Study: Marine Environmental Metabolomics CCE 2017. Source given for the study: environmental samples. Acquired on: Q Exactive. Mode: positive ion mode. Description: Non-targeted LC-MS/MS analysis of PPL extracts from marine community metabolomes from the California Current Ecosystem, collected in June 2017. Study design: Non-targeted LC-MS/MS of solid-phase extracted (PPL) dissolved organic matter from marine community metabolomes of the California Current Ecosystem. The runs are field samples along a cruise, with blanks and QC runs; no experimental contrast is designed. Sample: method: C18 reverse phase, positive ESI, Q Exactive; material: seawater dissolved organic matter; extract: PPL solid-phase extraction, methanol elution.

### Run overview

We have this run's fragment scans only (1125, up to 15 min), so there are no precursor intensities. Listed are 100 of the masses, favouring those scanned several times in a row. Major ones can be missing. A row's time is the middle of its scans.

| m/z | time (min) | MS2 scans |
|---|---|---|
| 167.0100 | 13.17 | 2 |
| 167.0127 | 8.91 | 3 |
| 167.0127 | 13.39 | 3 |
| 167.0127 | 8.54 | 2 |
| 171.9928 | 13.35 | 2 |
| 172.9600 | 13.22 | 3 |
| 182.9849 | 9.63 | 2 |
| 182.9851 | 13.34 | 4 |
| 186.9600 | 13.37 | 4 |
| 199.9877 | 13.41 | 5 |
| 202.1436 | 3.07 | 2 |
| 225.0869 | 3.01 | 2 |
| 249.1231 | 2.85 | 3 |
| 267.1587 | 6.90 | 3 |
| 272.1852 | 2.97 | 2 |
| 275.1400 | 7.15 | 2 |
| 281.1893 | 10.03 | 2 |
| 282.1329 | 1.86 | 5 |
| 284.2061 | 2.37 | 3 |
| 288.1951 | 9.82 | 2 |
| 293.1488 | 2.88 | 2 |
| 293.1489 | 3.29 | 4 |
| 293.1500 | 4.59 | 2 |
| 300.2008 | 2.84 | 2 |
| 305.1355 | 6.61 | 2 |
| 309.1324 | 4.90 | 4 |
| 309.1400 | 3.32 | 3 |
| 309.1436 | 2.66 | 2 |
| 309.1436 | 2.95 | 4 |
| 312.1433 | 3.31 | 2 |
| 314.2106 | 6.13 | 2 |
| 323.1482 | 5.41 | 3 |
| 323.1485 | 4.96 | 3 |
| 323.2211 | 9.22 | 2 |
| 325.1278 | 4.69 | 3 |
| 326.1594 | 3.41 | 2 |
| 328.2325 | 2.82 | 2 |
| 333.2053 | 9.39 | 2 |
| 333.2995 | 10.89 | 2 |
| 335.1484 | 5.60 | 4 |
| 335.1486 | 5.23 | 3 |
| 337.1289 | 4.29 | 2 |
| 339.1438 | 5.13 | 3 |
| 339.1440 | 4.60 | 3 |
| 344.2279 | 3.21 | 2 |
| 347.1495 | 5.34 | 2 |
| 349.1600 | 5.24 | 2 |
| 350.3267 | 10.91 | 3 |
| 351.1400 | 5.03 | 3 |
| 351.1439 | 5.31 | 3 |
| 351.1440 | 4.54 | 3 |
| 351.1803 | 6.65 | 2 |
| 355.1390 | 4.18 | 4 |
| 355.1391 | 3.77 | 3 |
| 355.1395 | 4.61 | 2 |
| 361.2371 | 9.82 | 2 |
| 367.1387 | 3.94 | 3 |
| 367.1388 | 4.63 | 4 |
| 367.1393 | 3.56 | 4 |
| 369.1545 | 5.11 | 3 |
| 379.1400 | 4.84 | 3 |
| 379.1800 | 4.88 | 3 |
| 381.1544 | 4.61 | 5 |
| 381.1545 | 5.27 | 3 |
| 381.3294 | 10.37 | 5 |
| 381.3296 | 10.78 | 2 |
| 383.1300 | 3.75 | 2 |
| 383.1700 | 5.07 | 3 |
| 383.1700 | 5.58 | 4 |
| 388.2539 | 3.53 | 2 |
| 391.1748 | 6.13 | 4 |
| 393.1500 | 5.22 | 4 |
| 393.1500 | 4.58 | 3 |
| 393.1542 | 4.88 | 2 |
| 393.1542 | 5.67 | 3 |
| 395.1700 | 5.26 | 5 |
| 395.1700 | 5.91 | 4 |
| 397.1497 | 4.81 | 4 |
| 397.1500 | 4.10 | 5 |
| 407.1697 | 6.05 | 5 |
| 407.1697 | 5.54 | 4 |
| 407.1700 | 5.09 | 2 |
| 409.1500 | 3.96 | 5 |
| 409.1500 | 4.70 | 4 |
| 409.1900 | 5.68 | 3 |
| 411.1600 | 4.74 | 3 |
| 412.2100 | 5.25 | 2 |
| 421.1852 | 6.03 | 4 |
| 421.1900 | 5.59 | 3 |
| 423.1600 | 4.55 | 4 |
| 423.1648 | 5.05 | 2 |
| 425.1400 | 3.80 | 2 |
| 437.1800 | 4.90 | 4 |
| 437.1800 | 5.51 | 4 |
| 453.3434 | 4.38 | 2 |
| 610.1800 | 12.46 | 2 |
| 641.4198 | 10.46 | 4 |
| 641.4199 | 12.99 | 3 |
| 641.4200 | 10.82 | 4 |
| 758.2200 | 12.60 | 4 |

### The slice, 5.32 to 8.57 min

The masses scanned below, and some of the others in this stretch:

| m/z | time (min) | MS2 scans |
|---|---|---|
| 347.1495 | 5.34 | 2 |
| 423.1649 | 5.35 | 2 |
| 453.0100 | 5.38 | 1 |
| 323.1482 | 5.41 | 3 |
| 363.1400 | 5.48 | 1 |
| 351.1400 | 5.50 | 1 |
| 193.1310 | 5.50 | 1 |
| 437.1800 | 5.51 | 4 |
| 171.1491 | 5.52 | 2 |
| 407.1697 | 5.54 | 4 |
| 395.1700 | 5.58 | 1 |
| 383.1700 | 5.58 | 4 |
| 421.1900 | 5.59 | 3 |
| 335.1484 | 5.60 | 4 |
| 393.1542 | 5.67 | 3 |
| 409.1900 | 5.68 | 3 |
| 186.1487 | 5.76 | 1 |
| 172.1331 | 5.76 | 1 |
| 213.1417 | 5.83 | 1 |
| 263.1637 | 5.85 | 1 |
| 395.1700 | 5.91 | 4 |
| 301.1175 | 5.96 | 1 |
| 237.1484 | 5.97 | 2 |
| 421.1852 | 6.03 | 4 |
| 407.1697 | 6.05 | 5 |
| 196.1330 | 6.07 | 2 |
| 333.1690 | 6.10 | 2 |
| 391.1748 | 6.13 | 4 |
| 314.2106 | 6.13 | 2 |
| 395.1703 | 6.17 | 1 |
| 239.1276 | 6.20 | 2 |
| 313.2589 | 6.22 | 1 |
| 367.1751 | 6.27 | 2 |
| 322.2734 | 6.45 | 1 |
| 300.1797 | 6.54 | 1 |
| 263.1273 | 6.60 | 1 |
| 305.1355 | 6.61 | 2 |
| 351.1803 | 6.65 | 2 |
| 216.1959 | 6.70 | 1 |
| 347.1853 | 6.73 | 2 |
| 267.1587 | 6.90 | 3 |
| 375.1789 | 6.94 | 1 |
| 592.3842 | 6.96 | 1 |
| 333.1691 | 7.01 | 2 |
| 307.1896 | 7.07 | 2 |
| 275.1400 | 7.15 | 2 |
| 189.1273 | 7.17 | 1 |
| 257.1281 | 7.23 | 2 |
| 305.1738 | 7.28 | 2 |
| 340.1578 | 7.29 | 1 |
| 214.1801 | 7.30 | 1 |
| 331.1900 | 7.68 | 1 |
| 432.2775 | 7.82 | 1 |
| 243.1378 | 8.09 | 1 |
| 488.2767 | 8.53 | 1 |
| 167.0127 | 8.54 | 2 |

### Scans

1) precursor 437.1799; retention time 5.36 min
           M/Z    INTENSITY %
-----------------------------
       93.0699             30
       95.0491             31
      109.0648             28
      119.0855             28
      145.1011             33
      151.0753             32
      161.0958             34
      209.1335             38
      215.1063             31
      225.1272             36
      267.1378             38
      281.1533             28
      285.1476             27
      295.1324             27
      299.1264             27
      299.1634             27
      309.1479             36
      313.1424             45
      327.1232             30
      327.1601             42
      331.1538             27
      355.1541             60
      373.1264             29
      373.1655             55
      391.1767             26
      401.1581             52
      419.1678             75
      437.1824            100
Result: Likely formula C22H28O9 ([M+H]+, ion C22H29O9+).
Assigned peaks: 437.1824 C22H29O9+ (precursor) | 373.1655 C21H25O6+ (CH2O2 + H2O lost) | 355.1541 C21H23O5+ | 331.1538 C19H23O5+ | 327.1601 C20H23O4+ | 327.1232 C19H19O5+ | 309.1479 C20H21O3+ | 299.1634 C19H23O3+ | 295.1324 C19H19O3+ | 285.1476 C18H21O3+ | 281.1533 C19H21O2+ | 267.1378 C18H19O2+ | 225.1272 C16H17O+ | 215.1063 C14H15O2+ | 209.1335 C16H17+ | 161.0958 C11H13O+ | 151.0753 C9H11O2+ | 145.1011 C11H13+ | 119.0855 C9H11+ | 109.0648 C7H9O+ | 95.0491 C6H7O+ | 93.0699 C7H9+

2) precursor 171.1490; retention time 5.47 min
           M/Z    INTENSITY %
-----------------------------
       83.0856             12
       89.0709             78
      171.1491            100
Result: Likely formula C9H18N2O ([M+H]+, ion C9H19N2O+).
Candidates for C9H18N2O [M+H]+, with the chance of each: 2-amino-N-cyclohexylpropanamide, CC(N)C(=O)NC1CCCCC1 (8%) | 2-(methylamino)-N-(1-methylcyclopentyl)acetamide, CNCC(=O)NC1(C)CCCC1 (4%) | 1-Cyclohexyl-3-ethylurea, CCNC(=O)NC1CCCCC1 (4%) | other (84%)
Assigned peaks: 171.1491 C9H19N2O+ (precursor) | 89.0709 C3H9N2O+ (C6H10 lost) | 83.0856 C6H11+ (C3H8N2O lost)

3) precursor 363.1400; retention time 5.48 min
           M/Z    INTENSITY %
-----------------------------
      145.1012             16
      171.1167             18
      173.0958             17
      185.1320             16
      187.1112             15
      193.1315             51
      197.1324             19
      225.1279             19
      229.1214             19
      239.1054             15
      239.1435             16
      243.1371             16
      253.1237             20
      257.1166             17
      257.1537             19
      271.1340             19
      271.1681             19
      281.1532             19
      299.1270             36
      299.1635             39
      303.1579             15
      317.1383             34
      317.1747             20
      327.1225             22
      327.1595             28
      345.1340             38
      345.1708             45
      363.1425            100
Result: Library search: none. No confident formula. Fragments with one fitting formula: 171.1167 C13H15+, 145.1012 C11H13+.

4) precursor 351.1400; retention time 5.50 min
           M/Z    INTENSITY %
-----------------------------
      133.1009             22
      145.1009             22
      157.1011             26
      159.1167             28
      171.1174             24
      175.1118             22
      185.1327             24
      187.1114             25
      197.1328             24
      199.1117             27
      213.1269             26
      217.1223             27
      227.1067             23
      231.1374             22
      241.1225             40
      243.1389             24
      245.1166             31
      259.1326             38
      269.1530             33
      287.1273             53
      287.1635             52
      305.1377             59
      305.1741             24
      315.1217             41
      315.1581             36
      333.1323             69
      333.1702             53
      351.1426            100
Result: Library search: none. No confident formula. Fragments with one fitting formula: 171.1174 C13H15+, 159.1167 C12H15+, 157.1011 C12H13+, 145.1009 C11H13+, 133.1009 C10H13+.

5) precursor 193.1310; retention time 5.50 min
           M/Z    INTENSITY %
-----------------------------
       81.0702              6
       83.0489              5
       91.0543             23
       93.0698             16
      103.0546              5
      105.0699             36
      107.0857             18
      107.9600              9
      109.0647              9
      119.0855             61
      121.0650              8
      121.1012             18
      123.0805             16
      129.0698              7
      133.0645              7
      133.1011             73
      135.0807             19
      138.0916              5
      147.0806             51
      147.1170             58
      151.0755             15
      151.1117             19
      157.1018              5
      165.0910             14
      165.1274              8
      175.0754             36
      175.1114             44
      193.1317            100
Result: Comes out with scan 2, and together they fit one molecule, C9H18N2O, as [M+H]+ there and [M+Na]+ here. So this ion is probably C9H18N2NaO+.

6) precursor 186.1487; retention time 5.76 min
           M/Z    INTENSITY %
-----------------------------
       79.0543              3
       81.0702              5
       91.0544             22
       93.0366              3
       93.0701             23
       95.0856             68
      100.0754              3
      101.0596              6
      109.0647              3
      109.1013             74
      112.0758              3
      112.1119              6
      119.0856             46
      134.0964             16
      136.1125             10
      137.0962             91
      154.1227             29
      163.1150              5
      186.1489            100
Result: The ion is C10H20NO2+.
Assigned peaks: 186.1489 C10H20NO2+ (precursor) | 154.1227 C9H16NO+ (CH4O lost) | 137.0962 C9H13O+ | 136.1125 C9H14N+ | 134.0964 C9H12N+ | 119.0856 C9H11+ | 112.1119 C7H14N+ (C3H6O2 lost) | 109.1013 C8H13+ (C2H7NO2 lost) | 101.0596 C5H9O2+ (C5H11N lost) | 95.0856 C7H11+ (C3H9NO2 lost) | 93.0701 C7H9+ | 91.0544 C7H7+ | 81.0702 C6H9+

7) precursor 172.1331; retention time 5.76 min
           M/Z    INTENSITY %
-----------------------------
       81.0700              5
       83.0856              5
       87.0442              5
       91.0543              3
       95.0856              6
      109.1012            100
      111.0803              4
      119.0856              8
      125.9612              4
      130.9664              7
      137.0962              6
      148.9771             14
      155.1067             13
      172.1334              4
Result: Likely formula C9H14O2 ([M+NH4]+, ion C9H18NO2+).
Assigned peaks: 172.1334 C9H18NO2+ (precursor) | 155.1067 C9H15O2+ (NH3 lost) | 137.0962 C9H13O+ (H2O + NH3 lost) | 119.0856 C9H11+ (2 H2O + NH3 lost) | 109.1012 C8H13+ (CH5NO2 lost) | 95.0856 C7H11+ (C2H7NO2 lost) | 87.0442 C4H7O2+ (C5H11N lost) | 83.0856 C6H11+ (C3H7NO2 lost) | 81.0700 C6H9+ (C3H9NO2 lost)

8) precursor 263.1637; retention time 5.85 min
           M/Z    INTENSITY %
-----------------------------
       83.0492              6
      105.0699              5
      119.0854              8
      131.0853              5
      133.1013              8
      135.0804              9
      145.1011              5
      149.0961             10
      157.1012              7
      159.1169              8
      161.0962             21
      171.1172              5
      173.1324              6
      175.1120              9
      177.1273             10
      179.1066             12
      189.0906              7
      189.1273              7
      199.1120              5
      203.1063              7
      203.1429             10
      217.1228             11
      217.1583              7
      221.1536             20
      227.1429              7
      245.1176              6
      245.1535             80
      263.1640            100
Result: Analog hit: Zerumbone epoxide | CC1=CCCC2(C)OC2CC(C)(C)C=CC1=O | [M+H]+ | delta +27.9949 | +CO. 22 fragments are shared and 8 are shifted. That gives C16H22O3 ([M+H]+). The formula is firmer than the structure.
Assigned peaks: 263.1640 C16H23O3+ (precursor) | 245.1535 C16H21O2+ (H2O lost) | 227.1429 C16H19O+ (2 H2O lost) | 217.1583 C15H21O+ (CH2O2 lost) | 217.1228 C14H17O2+ (C2H6O lost) | 203.1429 C14H19O+ (C2H4O2 lost) | 203.1063 C13H15O2+ (C3H8O lost) | 199.1120 C14H15O+ | 189.1273 C13H17O+ (C3H6O2 lost) | 189.0906 C12H13O2+ (C4H10O lost) | 179.1066 C11H15O2+ (C5H8O lost) | 177.1273 C12H17O+ (C4H6O2 lost) | 175.1120 C12H15O+ (C4H8O2 lost) | 173.1324 C13H17+ (C3H6O3 lost) | 171.1172 C13H15+ (C3H8O3 lost) | 161.0962 C11H13O+ | 159.1169 C12H15+ | 157.1012 C12H13+ | 149.0961 C10H13O+ | 145.1011 C11H13+ | 135.0804 C9H11O+ | 133.1013 C10H13+ | 131.0853 C10H11+ | 119.0854 C9H11+ | 105.0699 C8H9+

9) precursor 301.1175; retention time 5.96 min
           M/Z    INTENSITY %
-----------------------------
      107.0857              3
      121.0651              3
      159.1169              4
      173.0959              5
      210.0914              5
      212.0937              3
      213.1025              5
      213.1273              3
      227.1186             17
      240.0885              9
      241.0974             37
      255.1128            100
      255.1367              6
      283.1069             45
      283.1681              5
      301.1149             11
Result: Likely formula C16H16N2O4 ([M+H]+, ion C16H17N2O4+).
Candidates for C16H16N2O4 [M+H]+, with the chance of each: C=CC1=C(C)C(=CC2=C(C)C(=CCC(=O)O)C(=O)N2)NC1=O (in silico) (5%) | C=CC1=C(C)C(=O)NC1=CC1=C(C)C(=CCC(=O)O)C(=O)N1 (in silico) (5%) | other (90%)
Assigned peaks: 301.1149 C16H17N2O4+ (precursor) | 283.1069 C16H15N2O3+ (H2O lost) | 255.1128 C15H15N2O2+ (CH2O2 lost) | 241.0974 C14H13N2O2+ (C2H4O2 lost) | 227.1186 C14H15N2O+ (C2H2O3 lost) | 213.1025 C13H13N2O+ (C3H4O3 lost) | 210.0914 C14H12NO+ (C2H5NO3 lost) | 173.0959 C12H13O+

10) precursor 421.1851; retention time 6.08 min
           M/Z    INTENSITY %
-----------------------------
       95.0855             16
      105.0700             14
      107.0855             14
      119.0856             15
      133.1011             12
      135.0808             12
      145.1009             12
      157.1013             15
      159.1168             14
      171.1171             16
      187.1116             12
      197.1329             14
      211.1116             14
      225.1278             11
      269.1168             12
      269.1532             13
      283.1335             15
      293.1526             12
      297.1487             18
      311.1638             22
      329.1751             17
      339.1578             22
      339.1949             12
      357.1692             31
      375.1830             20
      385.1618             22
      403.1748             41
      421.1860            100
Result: Likely formula C22H28O8 ([M+H]+, ion C22H29O8+).
Candidates for C22H28O8 [M+H]+, with the chance of each: CC1CC12C(=O)C1=C(C(=O)C2O)C2(C)CCCC(C)(CC(=O)O)C2C(O)C1OC=O (10%) | other (90%)
Assigned peaks: 421.1860 C22H29O8+ (precursor) | 403.1748 C22H27O7+ (H2O lost) | 357.1692 C21H25O5+ (CH2O2 + H2O lost) | 329.1751 C20H25O4+ (C2H4O4 lost) | 311.1638 C20H23O3+ | 297.1487 C19H21O3+ | 283.1335 C18H19O3+ | 269.1532 C18H21O2+ | 269.1168 C17H17O3+ | 225.1278 C16H17O+ | 211.1116 C15H15O+ | 197.1329 C15H17+ | 187.1116 C13H15O+ | 171.1171 C13H15+ | 159.1168 C12H15+ | 157.1013 C12H13+ | 145.1009 C11H13+ | 135.0808 C9H11O+ | 133.1011 C10H13+ | 119.0856 C9H11+ | 107.0855 C8H11+ | 105.0700 C8H9+ | 95.0855 C7H11+

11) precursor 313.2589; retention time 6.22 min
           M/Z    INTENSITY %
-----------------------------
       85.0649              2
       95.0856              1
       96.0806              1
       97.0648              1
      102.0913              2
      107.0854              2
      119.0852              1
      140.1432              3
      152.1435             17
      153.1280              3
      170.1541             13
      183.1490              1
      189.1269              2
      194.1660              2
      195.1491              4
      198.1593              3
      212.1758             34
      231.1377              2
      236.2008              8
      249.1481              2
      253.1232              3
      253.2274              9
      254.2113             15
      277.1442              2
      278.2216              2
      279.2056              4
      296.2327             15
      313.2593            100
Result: Likely formula C16H32N4O2 ([M+H]+, ion C16H33N4O2+).
Assigned peaks: 313.2593 C16H33N4O2+ (precursor) | 296.2327 C16H30N3O2+ (NH3 lost) | 254.2113 C15H28NO2+ (CH5N3 lost) | 253.2274 C15H29N2O+ (CH4N2O lost) | 236.2008 C15H26NO+ (CH7N3O lost) | 212.1758 C11H22N3O+ | 198.1593 C10H20N3O+ | 195.1491 C11H19N2O+ | 194.1660 C11H20N3+ | 170.1541 C10H20NO+ | 153.1280 C10H17O+ | 152.1435 C10H18N+ | 140.1432 C9H18N+ | 119.0852 C9H11+ | 107.0854 C8H11+ | 102.0913 C5H12NO+ | 97.0648 C6H9O+ | 96.0806 C6H10N+ | 95.0856 C7H11+ | 85.0649 C5H9O+

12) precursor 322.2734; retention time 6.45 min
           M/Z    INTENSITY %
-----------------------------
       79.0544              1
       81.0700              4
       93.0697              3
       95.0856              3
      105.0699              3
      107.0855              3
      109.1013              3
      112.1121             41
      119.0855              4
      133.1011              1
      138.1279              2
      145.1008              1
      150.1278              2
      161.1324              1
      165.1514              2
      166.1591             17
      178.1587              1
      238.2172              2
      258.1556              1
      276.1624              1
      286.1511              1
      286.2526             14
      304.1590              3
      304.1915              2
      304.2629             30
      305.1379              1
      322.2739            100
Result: The ion is C20H36NO2+.
Candidates for C20H35NO2 [M+H]+, with the chance of each: CCC(O)C(C)=CCC(C)C=C1CN2CCCCC2C(C)(O)C1 (18%) | other (82%)
Assigned peaks: 322.2739 C20H36NO2+ (precursor) | 304.2629 C20H34NO+ (H2O lost) | 286.2526 C20H32N+ (2 H2O lost) | 238.2172 C15H28NO+ (C5H8O lost) | 166.1591 C11H20N+ | 150.1278 C10H16N+ | 138.1279 C9H16N+ | 119.0855 C9H11+ | 112.1121 C7H14N+ | 109.1013 C8H13+ | 107.0855 C8H11+ | 105.0699 C8H9+ | 95.0856 C7H11+ | 93.0697 C7H9+ | 81.0700 C6H9+

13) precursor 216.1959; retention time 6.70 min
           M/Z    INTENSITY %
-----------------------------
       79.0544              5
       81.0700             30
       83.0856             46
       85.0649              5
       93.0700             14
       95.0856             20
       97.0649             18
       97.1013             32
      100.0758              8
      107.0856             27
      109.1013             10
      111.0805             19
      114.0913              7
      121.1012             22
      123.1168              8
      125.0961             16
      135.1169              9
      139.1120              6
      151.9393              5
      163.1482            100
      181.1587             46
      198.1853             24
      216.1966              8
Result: The ion is C12H26NO2+.
Assigned peaks: 216.1966 C12H26NO2+ (precursor) | 198.1853 C12H24NO+ (H2O lost) | 181.1587 C12H21O+ (H2O + NH3 lost) | 163.1482 C12H19+ (2 H2O + NH3 lost) | 139.1120 C9H15O+ | 135.1169 C10H15+ | 123.1168 C9H15+ | 121.1012 C9H13+ | 114.0913 C6H12NO+ | 111.0805 C7H11O+ | 109.1013 C8H13+ | 107.0856 C8H11+ | 100.0758 C5H10NO+ | 97.1013 C7H13+ | 97.0649 C6H9O+ | 95.0856 C7H11+ | 93.0700 C7H9+ | 85.0649 C5H9O+ | 83.0856 C6H11+ | 81.0700 C6H9+ | 79.0544 C6H7+

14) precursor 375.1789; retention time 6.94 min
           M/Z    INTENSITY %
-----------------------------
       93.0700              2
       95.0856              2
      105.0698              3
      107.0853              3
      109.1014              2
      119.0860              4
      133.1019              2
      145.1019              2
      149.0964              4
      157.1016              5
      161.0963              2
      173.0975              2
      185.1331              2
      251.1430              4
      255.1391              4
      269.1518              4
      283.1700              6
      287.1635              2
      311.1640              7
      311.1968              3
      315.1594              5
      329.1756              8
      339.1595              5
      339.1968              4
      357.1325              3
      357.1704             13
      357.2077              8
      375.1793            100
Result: The ion is C21H27O6+.
Assigned peaks: 375.1793 C21H27O6+ (precursor) | 357.1704 C21H25O5+ (H2O lost) | 339.1595 C21H23O4+ (2 H2O lost) | 329.1756 C20H25O4+ (CH2O2 lost) | 315.1594 C19H23O4+ (C2H4O2 lost) | 311.1640 C20H23O3+ (CH2O2 + H2O lost) | 287.1635 C18H23O3+ (C3H4O3 lost) | 283.1700 C19H23O2+ (C2H4O4 lost) | 251.1430 C18H19O+ | 185.1331 C14H17+ | 161.0963 C11H13O+ | 157.1016 C12H13+ | 149.0964 C10H13O+ | 145.1019 C11H13+ | 133.1019 C10H13+ | 119.0860 C9H11+ | 109.1014 C8H13+ | 107.0853 C8H11+ | 105.0698 C8H9+ | 95.0856 C7H11+ | 93.0700 C7H9+

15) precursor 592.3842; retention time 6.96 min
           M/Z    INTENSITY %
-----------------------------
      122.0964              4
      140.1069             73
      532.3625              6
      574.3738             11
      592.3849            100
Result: The ion is C33H54NO8+.
Assigned peaks: 592.3849 C33H54NO8+ (precursor) | 574.3738 C33H52NO7+ (H2O lost) | 532.3625 C31H50NO6+ (C2H4O2 lost) | 140.1069 C8H14NO+ | 122.0964 C8H12N+

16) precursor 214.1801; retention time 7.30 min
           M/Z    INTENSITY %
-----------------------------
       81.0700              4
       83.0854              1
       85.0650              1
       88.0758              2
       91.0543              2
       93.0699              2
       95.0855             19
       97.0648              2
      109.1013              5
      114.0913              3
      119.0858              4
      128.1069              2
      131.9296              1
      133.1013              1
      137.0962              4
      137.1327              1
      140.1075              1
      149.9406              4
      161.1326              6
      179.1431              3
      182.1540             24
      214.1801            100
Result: The ion is C12H24NO2+.
Assigned peaks: 214.1801 C12H24NO2+ (precursor) | 182.1540 C11H20NO+ (CH4O lost) | 179.1431 C12H19O+ (H2O + NH3 lost) | 161.1326 C12H17+ (2 H2O + NH3 lost) | 140.1075 C8H14NO+ (C4H10O lost) | 137.0962 C9H13O+ | 128.1069 C7H14NO+ (C5H10O lost) | 119.0858 C9H11+ | 114.0913 C6H12NO+ | 109.1013 C8H13+ | 97.0648 C6H9O+ | 95.0855 C7H11+ | 93.0699 C7H9+ | 91.0543 C7H7+ | 88.0758 C4H10NO+ | 85.0650 C5H9O+ | 83.0854 C6H11+ | 81.0700 C6H9+

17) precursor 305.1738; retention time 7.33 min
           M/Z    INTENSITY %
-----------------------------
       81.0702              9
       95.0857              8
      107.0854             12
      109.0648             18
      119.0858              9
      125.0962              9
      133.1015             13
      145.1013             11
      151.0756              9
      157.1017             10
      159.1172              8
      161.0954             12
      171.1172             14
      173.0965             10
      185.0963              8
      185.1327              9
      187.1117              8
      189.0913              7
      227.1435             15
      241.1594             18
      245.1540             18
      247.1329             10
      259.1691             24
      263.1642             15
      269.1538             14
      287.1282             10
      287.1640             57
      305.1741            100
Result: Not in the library, but it fragments like parthenolide (C=C1C(=O)OC2C1CCC(C)=CCCC1(C)OC21) offset by +56.0262 = +C3H4O. (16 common, 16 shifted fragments) Formula C18H24O4, [M+H]+. The formula is firmer than the structure.
Assigned peaks: 305.1741 C18H25O4+ (precursor) | 287.1640 C18H23O3+ (H2O lost) | 269.1538 C18H21O2+ (2 H2O lost) | 259.1691 C17H23O2+ (CH2O2 lost) | 247.1329 C15H19O3+ (C3H6O lost) | 245.1540 C16H21O2+ (C2H4O2 lost) | 241.1594 C17H21O+ (CH2O2 + H2O lost) | 227.1435 C16H19O+ (C2H6O3 lost) | 189.0913 C12H13O2+ | 187.1117 C13H15O+ | 185.1327 C14H17+ | 185.0963 C13H13O+ | 173.0965 C12H13O+ | 171.1172 C13H15+ | 161.0954 C11H13O+ | 159.1172 C12H15+ | 157.1017 C12H13+ | 151.0756 C9H11O2+ | 145.1013 C11H13+ | 133.1015 C10H13+ | 125.0962 C8H13O+ | 119.0858 C9H11+ | 109.0648 C7H9O+ | 107.0854 C8H11+ | 95.0857 C7H11+ | 81.0702 C6H9+

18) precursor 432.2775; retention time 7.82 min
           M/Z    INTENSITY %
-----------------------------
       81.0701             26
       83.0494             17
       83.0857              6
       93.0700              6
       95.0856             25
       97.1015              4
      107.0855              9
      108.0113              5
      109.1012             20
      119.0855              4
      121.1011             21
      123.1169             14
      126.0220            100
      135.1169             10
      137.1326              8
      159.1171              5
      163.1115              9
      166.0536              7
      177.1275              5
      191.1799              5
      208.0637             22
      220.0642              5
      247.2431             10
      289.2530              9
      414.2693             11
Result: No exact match. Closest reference: FA 20:3 amide of taurine ([M+H]+ 414.2673), shifted by +18.0106 (+H2O). (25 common, 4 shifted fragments) Ion formula C22H42NO5S+. The formula is firmer than the structure.
Assigned peaks: 289.2530 C20H33O+ | 208.0637 C7H14NO4S+ | 191.1799 C14H23+ | 177.1275 C12H17O+ | 163.1115 C11H15O+ | 159.1171 C12H15+ | 137.1326 C10H17+ | 135.1169 C10H15+ | 126.0220 C2H8NO3S+ | 123.1169 C9H15+ | 121.1011 C9H13+ | 119.0855 C9H11+ | 109.1012 C8H13+ | 108.0113 C2H6NO2S+ | 107.0855 C8H11+ | 95.0856 C7H11+ | 93.0700 C7H9+ | 81.0701 C6H9+

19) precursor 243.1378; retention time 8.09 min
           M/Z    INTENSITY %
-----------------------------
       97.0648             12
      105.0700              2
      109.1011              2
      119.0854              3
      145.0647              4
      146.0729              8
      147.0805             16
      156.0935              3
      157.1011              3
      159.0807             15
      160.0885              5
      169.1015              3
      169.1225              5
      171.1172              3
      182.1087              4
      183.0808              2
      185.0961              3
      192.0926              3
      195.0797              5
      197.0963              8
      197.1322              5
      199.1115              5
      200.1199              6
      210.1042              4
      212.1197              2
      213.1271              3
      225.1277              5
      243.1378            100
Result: The ion is C16H19O2+.
Assigned peaks: 243.1378 C16H19O2+ (precursor) | 225.1277 C16H17O+ (H2O lost) | 213.1271 C15H17O+ (CH2O lost) | 212.1197 C15H16O+• | 210.1042 C15H14O+• | 200.1199 C14H16O+• | 199.1115 C14H15O+ (C2H4O lost) | 197.1322 C15H17+ (CH2O2 lost) | 197.0963 C14H13O+ (C2H6O lost) | 195.0797 C14H11O+ | 192.0926 C15H12+• | 185.0961 C13H13O+ (C3H6O lost) | 183.0808 C13H11O+ (C3H8O lost) | 182.1087 C14H14+• | 171.1172 C13H15+ (C3H4O2 lost) | 169.1015 C13H13+ (C3H6O2 lost) | 160.0885 C11H12O+• | 159.0807 C11H11O+ (C5H8O lost) | 157.1011 C12H13+ (C4H6O2 lost) | 156.0935 C12H12+• | 147.0805 C10H11O+ (C6H8O lost) | 146.0729 C10H10O+• | 145.0647 C10H9O+ (C6H10O lost) | 119.0854 C9H11+ | 109.1011 C8H13+ | 105.0700 C8H9+ | 97.0648 C6H9O+

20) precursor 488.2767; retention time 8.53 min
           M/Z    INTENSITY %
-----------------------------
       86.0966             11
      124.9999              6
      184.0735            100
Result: The ion is C24H43NO7P+. Likely class: Glycerophospholipids.
Assigned peaks: 184.0735 C5H15NO4P+ | 124.9999 C2H6O4P+ | 86.0966 C5H12N+

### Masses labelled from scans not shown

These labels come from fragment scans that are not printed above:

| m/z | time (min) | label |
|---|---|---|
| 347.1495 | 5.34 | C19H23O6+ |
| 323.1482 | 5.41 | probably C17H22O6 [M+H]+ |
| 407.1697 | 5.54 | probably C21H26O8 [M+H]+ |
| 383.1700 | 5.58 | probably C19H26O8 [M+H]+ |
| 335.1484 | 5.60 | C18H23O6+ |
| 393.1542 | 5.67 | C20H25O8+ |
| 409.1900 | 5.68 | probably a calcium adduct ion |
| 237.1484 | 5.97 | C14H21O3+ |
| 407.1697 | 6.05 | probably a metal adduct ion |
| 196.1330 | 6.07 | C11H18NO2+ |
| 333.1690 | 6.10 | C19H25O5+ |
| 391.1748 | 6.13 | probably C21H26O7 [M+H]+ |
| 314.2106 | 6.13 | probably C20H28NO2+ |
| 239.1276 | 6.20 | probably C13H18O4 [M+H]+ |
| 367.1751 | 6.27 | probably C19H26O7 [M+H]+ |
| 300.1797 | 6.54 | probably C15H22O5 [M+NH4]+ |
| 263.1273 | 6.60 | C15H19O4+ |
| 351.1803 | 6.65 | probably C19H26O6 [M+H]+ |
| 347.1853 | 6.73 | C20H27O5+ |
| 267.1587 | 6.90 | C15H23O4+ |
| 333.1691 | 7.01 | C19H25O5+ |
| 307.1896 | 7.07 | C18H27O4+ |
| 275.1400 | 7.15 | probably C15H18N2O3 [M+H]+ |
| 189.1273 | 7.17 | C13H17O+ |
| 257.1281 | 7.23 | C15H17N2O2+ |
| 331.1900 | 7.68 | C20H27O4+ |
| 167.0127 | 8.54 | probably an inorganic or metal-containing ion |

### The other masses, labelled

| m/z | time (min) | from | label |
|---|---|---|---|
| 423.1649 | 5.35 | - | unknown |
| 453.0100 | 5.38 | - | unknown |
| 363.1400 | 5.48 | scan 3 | unknown |
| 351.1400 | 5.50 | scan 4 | unknown |
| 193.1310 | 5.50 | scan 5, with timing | probably [M+Na]+ of the molecule that gives 171.1491 (C9H18N2O) |
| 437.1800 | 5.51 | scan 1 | probably C22H28O9 [M+H]+ |
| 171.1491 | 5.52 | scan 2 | probably C9H18N2O [M+H]+ |
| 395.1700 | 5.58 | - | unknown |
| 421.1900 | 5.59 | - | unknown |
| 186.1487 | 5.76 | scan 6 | C10H20NO2+ |
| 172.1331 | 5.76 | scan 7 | probably C9H14O2 [M+NH4]+ |
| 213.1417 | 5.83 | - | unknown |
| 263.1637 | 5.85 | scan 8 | probably C16H22O3 [M+H]+ |
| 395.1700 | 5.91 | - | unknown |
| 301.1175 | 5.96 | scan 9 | probably C16H16N2O4 [M+H]+ |
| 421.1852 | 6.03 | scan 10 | probably C22H28O8 [M+H]+ |
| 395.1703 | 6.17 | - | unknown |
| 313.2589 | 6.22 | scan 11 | probably C16H32N4O2 [M+H]+ |
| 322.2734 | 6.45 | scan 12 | C20H36NO2+ |
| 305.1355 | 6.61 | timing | probably [M+Na]+ of the molecule that gives 300.1797 (C15H22O5) |
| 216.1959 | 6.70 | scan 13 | C12H26NO2+ |
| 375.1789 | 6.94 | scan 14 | C21H27O6+ |
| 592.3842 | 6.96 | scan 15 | C33H54NO8+ |
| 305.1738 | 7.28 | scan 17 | probably C18H24O4 [M+H]+ |
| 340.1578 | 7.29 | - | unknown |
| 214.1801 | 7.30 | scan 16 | C12H24NO2+ |
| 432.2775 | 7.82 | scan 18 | C22H42NO5S+ |
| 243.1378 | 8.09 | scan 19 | C16H19O2+ |
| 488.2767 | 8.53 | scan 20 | C24H43NO7P+ |

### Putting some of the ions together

- At 5.52 min, 2 masses probably come from one molecule, C9H18N2O: 171.1491 [M+H]+ and 193.1310 [M+Na]+.
- At 6.54 min, 2 masses probably come from one molecule, C15H22O5: 300.1797 [M+NH4]+ and 305.1355 [M+Na]+.